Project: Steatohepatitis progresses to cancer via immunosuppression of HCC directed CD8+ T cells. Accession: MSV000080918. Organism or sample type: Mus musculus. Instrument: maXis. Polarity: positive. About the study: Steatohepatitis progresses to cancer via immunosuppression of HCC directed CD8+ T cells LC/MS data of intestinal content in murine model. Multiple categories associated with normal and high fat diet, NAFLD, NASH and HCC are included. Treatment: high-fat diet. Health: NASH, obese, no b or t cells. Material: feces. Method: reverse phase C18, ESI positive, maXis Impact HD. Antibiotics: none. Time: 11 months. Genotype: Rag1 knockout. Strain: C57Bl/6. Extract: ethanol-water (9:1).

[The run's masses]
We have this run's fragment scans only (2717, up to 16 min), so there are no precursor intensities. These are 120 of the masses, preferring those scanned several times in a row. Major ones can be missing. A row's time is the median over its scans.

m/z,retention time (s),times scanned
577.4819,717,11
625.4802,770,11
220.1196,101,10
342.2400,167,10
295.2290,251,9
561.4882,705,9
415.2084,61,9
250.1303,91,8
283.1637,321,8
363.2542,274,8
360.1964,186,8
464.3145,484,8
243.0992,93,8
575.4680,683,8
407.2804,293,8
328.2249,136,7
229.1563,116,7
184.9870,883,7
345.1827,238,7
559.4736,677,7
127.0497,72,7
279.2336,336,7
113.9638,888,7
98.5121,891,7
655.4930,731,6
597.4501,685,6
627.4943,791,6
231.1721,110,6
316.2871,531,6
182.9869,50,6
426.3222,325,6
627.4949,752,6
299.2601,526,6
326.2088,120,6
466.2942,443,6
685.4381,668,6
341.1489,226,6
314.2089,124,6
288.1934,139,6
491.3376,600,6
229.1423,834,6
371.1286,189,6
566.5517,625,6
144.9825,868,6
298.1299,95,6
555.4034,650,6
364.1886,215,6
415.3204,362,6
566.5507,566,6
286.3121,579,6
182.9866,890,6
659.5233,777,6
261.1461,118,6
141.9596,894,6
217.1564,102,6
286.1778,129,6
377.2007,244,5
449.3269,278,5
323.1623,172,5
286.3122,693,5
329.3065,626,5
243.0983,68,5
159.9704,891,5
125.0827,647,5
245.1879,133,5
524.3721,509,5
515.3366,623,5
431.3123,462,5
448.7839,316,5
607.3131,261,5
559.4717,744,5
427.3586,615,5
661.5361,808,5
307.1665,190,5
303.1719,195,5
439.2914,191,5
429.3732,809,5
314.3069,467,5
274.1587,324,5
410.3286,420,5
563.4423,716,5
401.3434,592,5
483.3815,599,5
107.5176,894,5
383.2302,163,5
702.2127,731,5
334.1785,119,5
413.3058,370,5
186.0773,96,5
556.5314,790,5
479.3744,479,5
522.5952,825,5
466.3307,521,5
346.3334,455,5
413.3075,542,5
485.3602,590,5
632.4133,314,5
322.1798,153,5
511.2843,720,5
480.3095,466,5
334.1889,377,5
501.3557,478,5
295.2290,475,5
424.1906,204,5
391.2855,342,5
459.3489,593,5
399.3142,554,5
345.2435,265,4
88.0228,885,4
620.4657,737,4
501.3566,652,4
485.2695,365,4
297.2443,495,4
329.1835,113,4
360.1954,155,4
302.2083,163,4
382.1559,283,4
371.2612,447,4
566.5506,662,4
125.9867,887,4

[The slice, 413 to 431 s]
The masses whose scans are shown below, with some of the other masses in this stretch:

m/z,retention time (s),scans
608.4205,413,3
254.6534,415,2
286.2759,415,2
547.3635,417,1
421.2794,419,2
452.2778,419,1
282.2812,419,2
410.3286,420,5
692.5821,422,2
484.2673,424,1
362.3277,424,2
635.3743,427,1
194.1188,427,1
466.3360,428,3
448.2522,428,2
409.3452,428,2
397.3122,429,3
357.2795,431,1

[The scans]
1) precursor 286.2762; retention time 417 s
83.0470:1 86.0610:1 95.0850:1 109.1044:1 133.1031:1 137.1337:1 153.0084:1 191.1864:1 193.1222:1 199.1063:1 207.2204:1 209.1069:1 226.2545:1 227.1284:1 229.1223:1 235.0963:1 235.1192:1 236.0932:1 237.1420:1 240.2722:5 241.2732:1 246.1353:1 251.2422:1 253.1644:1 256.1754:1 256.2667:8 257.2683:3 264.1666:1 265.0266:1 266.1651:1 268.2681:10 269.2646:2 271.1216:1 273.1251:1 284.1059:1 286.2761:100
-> The ion is C17H36NO2+. A better scan would help confirm this.

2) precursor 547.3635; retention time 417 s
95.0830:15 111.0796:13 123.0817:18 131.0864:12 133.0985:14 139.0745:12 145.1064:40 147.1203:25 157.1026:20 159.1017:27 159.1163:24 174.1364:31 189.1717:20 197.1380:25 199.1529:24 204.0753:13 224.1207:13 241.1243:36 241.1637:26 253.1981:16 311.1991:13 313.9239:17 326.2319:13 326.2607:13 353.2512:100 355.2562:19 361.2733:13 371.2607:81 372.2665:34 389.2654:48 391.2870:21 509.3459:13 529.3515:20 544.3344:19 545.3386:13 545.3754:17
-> Best ion formula, uncertain: C32H51O7+.
Peak assignments:
  111.0796: C7H11O+
  123.0817: C8H11O+
  131.0864: C10H11+
  139.0745: C8H11O2+
  157.1026: C12H13+
  159.1017: C8H15O3+
  159.1163: C12H15+
  241.1243: C16H17O2+
  311.1991: C21H27O2+
  361.2733: C23H37O3+
  371.2607: C24H35O3+
  389.2654: C24H37O4+
  391.2870: C24H39O4+
  509.3459: C29H49O7+
  529.3515: C32H49O6+

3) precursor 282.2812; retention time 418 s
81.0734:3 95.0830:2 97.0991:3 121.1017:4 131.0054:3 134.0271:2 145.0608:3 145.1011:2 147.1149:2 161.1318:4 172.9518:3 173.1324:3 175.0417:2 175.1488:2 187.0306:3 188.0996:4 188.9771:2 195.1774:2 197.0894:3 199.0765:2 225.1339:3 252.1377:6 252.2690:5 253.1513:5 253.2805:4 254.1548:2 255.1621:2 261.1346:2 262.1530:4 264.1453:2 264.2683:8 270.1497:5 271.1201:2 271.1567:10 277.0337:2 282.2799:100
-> The ion is C18H36NO+. A better scan would help confirm this.

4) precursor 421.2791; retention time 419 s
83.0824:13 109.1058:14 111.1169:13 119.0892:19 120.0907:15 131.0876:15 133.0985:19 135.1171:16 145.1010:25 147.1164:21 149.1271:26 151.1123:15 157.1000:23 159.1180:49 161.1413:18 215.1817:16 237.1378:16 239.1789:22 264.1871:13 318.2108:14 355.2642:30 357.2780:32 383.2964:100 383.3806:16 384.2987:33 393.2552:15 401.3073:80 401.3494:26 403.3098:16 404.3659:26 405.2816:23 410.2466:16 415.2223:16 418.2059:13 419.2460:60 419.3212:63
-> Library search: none. No confident formula. Fragments with one fitting formula: 161.1413 C6H17N4O+, 149.1271 C6H17N2O2+, 135.1171 C10H15+, 111.1169 C8H15+.

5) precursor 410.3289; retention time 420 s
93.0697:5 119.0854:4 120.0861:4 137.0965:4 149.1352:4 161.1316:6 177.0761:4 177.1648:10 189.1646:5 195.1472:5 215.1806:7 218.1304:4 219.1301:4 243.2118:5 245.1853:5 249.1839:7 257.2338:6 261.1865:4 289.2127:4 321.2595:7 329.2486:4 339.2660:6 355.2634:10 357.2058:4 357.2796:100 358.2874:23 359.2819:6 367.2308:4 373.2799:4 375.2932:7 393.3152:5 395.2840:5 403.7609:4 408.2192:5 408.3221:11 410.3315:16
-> [M+NH4]+ of C24H40O4; a weak lead is ChenoDeoxyCholic acid, CC(CCC(=O)O)C1CCC2C3C(O)CC4CC(O)CCC4(C)C3CCC12C or something close to it. Class: Steroids and steroid derivatives.
Peak assignments:
  93.0697: C7H9+
  119.0854: C9H11+
  161.1316: C12H17+
  177.1648: C13H21+
  189.1646: C14H21+
  215.1806: C16H23+
  249.1839: C16H25O2+
  321.2595: C24H33+
  339.2660: C24H35O+
  357.2796: C24H37O2+
  375.2932: C24H39O3+
Chance of each structure for C24H40O4 [M+NH4]+:
  0.10 ChenoDeoxyCholic acid, CC(CCC(=O)O)C1CCC2C3C(O)CC4CC(O)CCC4(C)C3CCC12C
  0.06 CC(CC(=O)O)C1CCC2C3CC(O)CC4CC(O)CCC4(C)C3CCC12C
  0.05 Hyodeoxycholic acid, CC(CCC(=O)O)C1CCC2C3CC(O)C4CC(O)CCC4(C)C3CCC12C
  0.03 Deoxycholic acid, CC(CCC(=O)O)C1CCC2C3CCC4CC(O)CCC4(C)C3CC(O)C12C
  0.76 something else

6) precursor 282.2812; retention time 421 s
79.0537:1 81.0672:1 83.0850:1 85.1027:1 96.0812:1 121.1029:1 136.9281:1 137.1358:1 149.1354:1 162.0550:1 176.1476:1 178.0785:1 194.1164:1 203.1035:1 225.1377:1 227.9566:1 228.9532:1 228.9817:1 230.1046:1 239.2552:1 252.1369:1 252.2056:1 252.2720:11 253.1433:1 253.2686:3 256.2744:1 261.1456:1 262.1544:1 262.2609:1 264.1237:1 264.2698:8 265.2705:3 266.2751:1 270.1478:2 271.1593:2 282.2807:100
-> The ion is C18H36NO+.

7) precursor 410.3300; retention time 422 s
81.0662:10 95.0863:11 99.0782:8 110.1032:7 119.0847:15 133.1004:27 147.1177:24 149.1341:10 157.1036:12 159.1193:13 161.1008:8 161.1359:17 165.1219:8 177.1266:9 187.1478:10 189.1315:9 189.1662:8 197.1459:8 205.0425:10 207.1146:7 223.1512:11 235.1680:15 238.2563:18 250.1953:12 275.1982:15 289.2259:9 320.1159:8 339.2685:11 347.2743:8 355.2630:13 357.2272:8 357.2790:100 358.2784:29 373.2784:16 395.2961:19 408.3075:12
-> Best ion formula, uncertain: C24H44NO4+. Class: Steroids and steroid derivatives.
Peak assignments:
  95.0863: C7H11+
  119.0847: C9H11+
  133.1004: C10H13+
  147.1177: C11H15+
  149.1341: C11H17+
  177.1266: C12H17O+
  187.1478: C14H19+
  207.1146: C16H15+
  235.1680: C15H23O2+
  339.2685: C24H35O+
  357.2790: C24H37O2+

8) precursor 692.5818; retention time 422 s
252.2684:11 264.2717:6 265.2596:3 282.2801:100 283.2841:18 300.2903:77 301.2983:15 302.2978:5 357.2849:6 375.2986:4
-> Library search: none. Ranked ion formulas (unconfirmed): C42H78NO6+, score 0.34.

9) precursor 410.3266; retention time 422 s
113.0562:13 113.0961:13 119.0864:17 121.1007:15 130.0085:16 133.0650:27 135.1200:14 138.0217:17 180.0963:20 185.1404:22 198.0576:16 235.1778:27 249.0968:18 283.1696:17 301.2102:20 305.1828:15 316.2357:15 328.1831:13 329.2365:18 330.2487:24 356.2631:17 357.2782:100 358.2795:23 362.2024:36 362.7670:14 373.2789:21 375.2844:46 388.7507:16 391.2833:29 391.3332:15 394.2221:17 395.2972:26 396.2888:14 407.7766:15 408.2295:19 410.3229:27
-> Best ion formula, uncertain: C24H44NO4+. Some main peaks are unassigned, so the spectrum may be mixed.

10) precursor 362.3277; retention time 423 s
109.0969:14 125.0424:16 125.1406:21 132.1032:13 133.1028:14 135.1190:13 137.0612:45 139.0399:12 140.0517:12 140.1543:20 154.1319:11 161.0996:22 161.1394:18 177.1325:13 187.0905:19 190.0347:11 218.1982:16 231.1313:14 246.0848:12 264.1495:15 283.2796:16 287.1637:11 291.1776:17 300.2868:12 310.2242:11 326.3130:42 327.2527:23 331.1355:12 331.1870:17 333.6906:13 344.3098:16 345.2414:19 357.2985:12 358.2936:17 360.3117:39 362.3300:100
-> Best ion formula, uncertain: C20H44NO4+. A better scan would help confirm this. Some main peaks are unassigned, so the spectrum may be mixed.

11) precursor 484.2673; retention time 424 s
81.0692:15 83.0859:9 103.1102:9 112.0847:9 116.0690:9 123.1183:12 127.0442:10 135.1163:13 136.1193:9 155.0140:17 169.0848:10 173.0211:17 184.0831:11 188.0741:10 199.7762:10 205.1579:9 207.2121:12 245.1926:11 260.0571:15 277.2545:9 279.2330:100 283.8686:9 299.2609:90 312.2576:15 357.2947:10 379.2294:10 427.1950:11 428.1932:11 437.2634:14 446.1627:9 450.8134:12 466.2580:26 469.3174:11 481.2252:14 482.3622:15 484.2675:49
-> Tentatively the lipid LPS 15:0 (C21H42NO9P, [M+H]+). A better scan would help confirm this.
Peak assignments:
  81.0692: C6H9+
  83.0859: C6H11+
  103.1102: C6H15O+
  116.0690: C5H10NO2+
  123.1183: C9H15+
  135.1163: C10H15+
  169.0848: C9H13O3+
  173.0211: C3H10O6P+
  184.0831: C5H14NO6+
  205.1579: C14H21O+
  207.2121: C15H27+
  245.1926: C17H25O+
  277.2545: C19H33O+
  279.2330: C18H31O2+
  299.2609: C18H35O3+
  466.2580: C21H41NO8P+

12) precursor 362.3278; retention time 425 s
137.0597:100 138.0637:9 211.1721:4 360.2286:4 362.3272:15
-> Best ion formula, uncertain: C20H44NO4+. A better scan would help confirm this.

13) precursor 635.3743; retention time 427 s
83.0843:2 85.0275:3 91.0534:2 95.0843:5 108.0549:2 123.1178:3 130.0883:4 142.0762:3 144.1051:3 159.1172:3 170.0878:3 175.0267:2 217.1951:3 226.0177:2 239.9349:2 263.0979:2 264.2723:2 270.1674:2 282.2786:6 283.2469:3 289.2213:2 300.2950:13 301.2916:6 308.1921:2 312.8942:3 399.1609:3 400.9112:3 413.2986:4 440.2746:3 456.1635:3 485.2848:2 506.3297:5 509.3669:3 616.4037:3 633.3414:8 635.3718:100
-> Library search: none. No confident formula. Mass differences fit C5H7NO3 to 506.3297. Fragments with one fitting formula: 159.1172 C12H15+, 123.1178 C9H15+, 83.0843 C6H11+.

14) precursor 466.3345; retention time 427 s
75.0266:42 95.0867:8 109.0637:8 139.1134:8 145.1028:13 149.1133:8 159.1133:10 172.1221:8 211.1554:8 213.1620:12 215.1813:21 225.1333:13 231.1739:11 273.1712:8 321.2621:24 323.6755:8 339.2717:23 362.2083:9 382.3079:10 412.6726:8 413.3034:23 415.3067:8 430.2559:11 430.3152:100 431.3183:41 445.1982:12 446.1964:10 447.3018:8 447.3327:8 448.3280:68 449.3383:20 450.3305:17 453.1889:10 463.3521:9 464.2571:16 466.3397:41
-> Best ion formula, uncertain: C27H48NO3S+. Class: Steroids and steroid derivatives.
Peak assignments:
  75.0266: C3H7S+
  95.0867: C7H11+
  109.0637: C7H9O+
  213.1620: C16H21+
  231.1739: C16H23O+
  321.2621: C21H37S+
  382.3079: C26H40NO+
  430.3152: C27H44NOS+
  448.3280: C27H46NO2S+
  466.3397: C27H48NO3S+ (precursor)
Chance of each structure for C27H47NO3S [M+H]+:
  0.31 CSCCNC(=O)CCC(C)C1CCC2C3CCC4CC(O)CCC4(C)C3CC(O)C12C
  0.04 CSCCNC(=O)CCC(C)C1CCC2C3C(O)CC4CC(O)CCC4(C)C3CCC12C
  0.65 something else

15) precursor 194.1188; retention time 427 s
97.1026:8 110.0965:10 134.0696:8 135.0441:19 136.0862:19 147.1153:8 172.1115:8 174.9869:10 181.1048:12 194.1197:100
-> Best ion formula, uncertain: C11H16NO2+. A better scan would help confirm this.

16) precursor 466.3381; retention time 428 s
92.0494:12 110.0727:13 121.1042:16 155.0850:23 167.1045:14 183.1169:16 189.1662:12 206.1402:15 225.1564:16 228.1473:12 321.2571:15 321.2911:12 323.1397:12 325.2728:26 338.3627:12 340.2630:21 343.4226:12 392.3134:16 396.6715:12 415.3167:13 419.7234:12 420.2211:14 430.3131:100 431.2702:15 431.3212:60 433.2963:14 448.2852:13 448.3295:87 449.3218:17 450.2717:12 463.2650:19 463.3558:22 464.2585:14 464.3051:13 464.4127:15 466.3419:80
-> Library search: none. No confident formula. Mass differences fit H2O to 448.3295.

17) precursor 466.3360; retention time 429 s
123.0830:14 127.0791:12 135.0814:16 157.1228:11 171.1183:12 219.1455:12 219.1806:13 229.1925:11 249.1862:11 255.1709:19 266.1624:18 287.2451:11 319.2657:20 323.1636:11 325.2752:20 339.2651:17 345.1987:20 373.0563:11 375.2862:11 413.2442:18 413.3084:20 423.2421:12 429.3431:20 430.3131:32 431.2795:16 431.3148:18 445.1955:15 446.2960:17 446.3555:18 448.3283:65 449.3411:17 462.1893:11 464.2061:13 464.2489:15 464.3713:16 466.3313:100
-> The ion is C27H48NO3S+. A better scan would help confirm this.

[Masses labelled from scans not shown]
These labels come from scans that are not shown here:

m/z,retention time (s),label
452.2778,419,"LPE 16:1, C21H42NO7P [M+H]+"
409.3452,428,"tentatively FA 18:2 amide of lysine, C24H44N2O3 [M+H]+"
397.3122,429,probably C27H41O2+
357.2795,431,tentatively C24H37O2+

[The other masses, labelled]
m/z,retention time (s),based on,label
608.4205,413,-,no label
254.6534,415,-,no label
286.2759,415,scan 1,probably C17H36NO2+
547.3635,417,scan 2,tentatively C32H51O7+
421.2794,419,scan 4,no label
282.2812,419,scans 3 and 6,probably C18H36NO+
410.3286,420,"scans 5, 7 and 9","tentatively ChenoDeoxyCholic acid or an isomer, C24H40O4 [M+NH4]+"
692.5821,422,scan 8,no label
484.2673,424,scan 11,"tentatively LPS 15:0, C21H42NO9P [M+H]+"
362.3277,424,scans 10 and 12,tentatively C20H44NO4+ (the spectrum may be mixed)
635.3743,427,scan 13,no label
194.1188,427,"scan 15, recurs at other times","tentatively C11H16NO2+ (perhaps background, or a peak's tail)"
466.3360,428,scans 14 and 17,tentatively C27H48NO3S+
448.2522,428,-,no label